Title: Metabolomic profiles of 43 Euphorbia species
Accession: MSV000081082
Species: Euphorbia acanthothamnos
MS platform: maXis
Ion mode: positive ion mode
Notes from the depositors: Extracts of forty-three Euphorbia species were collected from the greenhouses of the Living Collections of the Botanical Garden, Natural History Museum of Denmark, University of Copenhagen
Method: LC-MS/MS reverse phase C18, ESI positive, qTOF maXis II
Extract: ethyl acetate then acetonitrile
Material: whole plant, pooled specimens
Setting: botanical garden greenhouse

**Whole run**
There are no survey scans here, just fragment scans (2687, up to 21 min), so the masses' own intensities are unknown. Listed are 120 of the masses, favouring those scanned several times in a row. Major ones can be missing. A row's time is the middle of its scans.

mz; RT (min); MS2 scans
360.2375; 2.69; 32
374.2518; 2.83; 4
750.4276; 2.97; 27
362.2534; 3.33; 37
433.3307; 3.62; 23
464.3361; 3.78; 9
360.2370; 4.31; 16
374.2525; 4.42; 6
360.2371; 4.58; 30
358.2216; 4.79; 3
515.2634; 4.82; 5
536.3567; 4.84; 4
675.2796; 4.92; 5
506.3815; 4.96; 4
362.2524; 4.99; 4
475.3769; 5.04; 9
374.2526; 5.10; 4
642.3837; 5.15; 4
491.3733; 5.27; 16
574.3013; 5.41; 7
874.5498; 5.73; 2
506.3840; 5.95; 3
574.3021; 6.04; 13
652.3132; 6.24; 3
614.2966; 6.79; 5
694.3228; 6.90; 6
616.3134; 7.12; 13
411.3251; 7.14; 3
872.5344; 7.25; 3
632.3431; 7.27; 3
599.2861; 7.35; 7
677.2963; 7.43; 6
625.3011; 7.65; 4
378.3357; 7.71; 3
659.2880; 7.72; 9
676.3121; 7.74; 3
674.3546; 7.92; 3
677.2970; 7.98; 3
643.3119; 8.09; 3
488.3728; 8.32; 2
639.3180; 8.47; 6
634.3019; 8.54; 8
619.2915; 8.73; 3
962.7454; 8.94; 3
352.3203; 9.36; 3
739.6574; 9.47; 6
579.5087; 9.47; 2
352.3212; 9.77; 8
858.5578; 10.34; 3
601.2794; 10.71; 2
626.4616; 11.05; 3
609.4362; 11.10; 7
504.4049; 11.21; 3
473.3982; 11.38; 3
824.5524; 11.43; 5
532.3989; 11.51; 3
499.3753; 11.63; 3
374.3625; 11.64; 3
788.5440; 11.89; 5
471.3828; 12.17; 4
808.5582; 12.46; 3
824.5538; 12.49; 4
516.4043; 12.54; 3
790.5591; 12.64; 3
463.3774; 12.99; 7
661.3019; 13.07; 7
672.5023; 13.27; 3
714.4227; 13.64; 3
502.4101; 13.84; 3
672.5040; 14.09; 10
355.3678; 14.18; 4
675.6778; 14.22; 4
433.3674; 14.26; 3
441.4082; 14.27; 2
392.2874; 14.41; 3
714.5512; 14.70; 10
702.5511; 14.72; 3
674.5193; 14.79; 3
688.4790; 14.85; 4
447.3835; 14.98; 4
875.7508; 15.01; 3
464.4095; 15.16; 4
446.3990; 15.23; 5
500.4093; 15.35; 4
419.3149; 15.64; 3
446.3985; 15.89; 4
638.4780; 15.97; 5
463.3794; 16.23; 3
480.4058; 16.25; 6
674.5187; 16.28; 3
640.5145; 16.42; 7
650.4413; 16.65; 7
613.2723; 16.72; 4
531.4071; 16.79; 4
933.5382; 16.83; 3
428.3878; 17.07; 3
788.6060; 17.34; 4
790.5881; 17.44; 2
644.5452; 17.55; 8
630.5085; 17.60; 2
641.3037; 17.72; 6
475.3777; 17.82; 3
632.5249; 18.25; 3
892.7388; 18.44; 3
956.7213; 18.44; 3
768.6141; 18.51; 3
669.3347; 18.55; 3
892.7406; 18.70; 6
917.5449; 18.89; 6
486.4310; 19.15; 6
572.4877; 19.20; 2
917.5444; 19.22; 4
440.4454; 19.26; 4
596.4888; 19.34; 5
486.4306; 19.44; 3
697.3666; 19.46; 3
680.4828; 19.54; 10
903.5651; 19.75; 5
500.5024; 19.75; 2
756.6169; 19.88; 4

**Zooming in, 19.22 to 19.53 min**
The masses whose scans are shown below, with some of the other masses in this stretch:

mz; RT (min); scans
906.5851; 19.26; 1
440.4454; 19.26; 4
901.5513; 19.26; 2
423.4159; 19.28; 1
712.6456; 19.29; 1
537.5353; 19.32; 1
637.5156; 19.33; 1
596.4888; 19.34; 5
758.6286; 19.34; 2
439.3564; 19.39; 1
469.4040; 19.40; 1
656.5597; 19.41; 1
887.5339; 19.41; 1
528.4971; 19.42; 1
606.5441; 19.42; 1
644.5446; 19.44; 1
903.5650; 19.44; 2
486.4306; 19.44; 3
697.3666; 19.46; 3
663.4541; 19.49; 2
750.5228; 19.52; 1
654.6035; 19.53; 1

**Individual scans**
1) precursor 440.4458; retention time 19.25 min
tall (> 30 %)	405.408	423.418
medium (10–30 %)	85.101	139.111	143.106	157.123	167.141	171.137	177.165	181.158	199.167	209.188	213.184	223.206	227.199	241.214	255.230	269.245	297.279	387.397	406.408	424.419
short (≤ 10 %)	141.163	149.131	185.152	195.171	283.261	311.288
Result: Fragment formulas: 423.418 C28H55O2+, 241.214 C15H29O2+, 85.101 C6H13+. Probably FA 28:1, C28H54O2, as [M+NH4]+. Confidence 0.82.

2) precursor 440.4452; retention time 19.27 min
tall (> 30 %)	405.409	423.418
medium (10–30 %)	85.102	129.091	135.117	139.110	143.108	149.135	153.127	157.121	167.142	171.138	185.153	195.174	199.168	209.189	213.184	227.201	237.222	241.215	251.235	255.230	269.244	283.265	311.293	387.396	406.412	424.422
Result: Fragments: 423.418 C28H55O2+, 387.396 C28H51+. Probably FA 28:1, C28H54O2, as [M+NH4]+. Confidence 0.82.

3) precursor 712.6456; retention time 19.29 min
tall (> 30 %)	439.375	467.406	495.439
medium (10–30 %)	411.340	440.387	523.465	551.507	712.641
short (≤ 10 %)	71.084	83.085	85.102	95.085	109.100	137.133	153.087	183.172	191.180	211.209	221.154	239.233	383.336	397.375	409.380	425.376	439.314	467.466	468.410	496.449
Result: Fragments: 467.406 C29H55O4+, 439.375 C27H51O4+. Lipid: TG 40:0 (C43H82O6, [M+NH4]+).

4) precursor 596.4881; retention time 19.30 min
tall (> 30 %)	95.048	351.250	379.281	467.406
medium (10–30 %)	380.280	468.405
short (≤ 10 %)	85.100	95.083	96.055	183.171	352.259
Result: Assigned product ions: 379.281 C23H39O4+, 351.250 C21H35O4+, 95.048 C6H7O+. Tentative composition C35H66NO6+.

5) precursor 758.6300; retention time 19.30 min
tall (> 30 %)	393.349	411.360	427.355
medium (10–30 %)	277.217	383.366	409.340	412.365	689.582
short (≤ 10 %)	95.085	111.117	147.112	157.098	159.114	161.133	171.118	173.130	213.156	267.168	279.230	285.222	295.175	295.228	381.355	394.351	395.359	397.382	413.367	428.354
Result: Fragments with one fitting formula: 147.112 C6H15N2O2+, 95.085 C7H11+.

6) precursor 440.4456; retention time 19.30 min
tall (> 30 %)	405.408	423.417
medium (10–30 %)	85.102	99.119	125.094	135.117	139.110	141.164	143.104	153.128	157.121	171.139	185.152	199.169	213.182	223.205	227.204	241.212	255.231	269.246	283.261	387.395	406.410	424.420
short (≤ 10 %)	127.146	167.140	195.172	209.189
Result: Fragments: 423.417 C28H55O2+, 405.408 C28H53O+, 269.246 C17H33O2+. Probably FA 28:1, C28H54O2, as [M+NH4]+. Confidence 0.82.

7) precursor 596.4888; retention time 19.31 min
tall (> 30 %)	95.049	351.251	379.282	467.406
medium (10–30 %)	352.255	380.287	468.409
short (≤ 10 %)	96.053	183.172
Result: Peaks explained: 467.406 C29H55O4+, 379.282 C23H39O4+, 351.251 C21H35O4+, 95.049 C6H7O+. Tentative composition C35H66NO6+.

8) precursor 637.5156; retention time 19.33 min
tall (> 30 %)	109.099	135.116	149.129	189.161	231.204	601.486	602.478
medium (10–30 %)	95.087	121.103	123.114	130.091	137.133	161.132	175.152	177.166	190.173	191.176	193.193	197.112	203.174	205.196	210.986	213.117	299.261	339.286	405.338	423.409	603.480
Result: Tentative composition C37H69N2O6+. Another ion of the same compound would help confirm this.

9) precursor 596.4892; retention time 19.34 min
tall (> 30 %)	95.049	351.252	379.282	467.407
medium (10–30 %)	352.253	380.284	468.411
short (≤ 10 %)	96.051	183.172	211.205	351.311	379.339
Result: Assigned ions: 351.252 C21H35O4+, 95.049 C6H7O+. Tentative composition C35H66NO6+.

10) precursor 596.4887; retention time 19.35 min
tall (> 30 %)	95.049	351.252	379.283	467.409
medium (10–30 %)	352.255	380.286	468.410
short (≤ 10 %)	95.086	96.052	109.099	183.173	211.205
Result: Fragments: 379.283 C23H39O4+, 351.252 C21H35O4+, 95.049 C6H7O+. Composition C35H66NO6+; not identified further. Confidence 0.98.

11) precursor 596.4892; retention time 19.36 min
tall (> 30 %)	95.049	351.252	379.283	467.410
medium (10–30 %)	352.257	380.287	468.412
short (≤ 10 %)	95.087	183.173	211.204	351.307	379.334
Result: Peaks explained: 379.283 C23H39O4+, 351.252 C21H35O4+, 95.049 C6H7O+. Composition C35H66NO6+; not identified further. Confidence 0.98.

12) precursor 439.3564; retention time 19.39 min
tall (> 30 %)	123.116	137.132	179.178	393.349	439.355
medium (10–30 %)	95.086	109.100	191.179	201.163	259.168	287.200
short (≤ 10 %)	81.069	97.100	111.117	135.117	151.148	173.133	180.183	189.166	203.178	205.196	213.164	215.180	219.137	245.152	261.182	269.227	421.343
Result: Fragments: 393.349 C29H45+, 179.178 C13H23+, 137.132 C10H17+, 123.116 C9H15+. Composition C30H47O2+; not identified further. Confidence 1.00.

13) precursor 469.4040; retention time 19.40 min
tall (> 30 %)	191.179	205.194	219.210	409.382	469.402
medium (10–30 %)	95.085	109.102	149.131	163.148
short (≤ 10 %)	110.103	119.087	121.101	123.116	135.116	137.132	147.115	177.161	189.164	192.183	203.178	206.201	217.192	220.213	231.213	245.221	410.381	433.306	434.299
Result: Assigned ions: 409.382 C30H49+, 219.210 C16H27+, 191.179 C14H23+. Composition C32H53O2+; not identified further. Confidence 0.99.

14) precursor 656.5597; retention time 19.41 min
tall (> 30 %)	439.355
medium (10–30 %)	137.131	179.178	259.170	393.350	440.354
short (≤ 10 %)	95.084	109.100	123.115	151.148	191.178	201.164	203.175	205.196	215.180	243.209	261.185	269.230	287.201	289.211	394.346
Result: Fragment formulas: 439.355 C30H47O2+, 393.350 C29H45+, 179.178 C13H23+, 137.131 C10H17+, 109.100 C8H13+, 95.084 C7H11+. C42H74NO4+; most likely C42H70O4 as [M+NH4]+. No structure assigned. Confidence 0.79.

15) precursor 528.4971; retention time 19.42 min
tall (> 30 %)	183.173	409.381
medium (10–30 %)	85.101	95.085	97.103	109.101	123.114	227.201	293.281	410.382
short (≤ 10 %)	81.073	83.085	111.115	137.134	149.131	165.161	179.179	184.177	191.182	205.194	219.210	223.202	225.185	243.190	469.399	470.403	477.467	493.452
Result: Candidate ion formulas, none certain: C32H66NO4+ 0.16. Fragments with one fitting formula: 95.085 C7H11+, 85.101 C6H13+, 83.085 C6H11+.

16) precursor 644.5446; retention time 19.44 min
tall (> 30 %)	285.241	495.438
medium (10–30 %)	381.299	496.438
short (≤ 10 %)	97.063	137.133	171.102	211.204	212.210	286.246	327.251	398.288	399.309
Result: Fragment formulas: 495.438 C31H59O4+, 399.309 C23H43O5+, 327.251 C19H35O4+, 285.241 C17H33O3+. Composition C37H74NO7+; not identified further. Confidence 0.90.

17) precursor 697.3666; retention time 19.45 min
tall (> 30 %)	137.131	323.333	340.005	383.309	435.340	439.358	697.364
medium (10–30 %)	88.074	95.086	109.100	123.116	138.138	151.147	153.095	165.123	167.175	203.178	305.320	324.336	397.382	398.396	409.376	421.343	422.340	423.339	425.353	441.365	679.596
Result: Fragments with one fitting formula: 151.147 C11H19+, 137.131 C10H17+, 123.116 C9H15+, 109.100 C8H13+.

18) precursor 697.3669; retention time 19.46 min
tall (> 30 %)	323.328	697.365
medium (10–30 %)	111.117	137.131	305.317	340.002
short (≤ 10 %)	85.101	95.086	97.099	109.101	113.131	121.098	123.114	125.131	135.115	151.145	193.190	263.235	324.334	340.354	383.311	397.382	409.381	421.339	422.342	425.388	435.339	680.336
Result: Fragments with one fitting formula: 125.131 C9H17+, 111.117 C8H15+, 85.101 C6H13+.

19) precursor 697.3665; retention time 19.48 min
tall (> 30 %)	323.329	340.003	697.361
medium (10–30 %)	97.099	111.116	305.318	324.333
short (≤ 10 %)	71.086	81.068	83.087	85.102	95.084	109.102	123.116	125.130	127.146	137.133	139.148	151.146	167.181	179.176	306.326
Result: Candidate ion formulas, none certain: C36H54N2NaO10+ 0.13. Fragments with one fitting formula: 123.116 C9H15+, 111.116 C8H15+.

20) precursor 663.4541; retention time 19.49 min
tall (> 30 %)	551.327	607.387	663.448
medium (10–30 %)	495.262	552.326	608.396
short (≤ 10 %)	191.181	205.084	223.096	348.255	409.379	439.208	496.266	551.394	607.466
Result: Neutral losses: C4H8 (butene) to 607.387. Level 3: C42H63O4P | [M+H]+ | Tris(2,4-di-tert-butylphenyl)phosphate or isomer | CC(C)(C)c1ccc(OP(=O)(Oc2ccc(C(C)(C)C)cc2C(C)(C)C)Oc2ccc(C(C)(C)C)cc2C(C)(C)C)c(C(C)(C)C)c1

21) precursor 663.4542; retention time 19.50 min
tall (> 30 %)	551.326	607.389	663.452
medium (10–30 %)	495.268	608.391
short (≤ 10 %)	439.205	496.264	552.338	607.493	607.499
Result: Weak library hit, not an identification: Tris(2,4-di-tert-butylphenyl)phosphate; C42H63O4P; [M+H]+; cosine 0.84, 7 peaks. Mass differences fit C4H8 to 607.389.

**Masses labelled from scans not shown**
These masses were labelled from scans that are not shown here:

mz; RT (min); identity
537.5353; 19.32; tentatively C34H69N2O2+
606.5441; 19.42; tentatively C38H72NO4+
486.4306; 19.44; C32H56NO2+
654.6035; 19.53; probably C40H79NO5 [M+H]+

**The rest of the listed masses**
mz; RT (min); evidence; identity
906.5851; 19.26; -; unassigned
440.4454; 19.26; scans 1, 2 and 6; likely FA 28:1, C28H54O2 [M+NH4]+
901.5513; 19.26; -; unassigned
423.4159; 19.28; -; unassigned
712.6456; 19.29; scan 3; TG 40:0, C43H82O6 [M+NH4]+
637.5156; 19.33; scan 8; tentatively C37H69N2O6+
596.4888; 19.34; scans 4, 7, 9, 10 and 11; tentatively C35H66NO6+
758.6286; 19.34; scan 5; unassigned
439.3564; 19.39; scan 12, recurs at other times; C30H47O2+ (perhaps background, or a peak's tail)
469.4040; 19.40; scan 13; C32H53O2+
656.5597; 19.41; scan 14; probably C42H70O4 [M+NH4]+
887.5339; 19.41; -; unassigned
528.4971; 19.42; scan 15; unassigned
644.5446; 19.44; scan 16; C37H74NO7+
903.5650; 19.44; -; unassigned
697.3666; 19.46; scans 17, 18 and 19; unassigned
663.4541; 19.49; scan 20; tentatively Tris(2,4-di-tert-butylphenyl)phosphate or an isomer, C42H63O4P [M+H]+, usually a lab contaminant
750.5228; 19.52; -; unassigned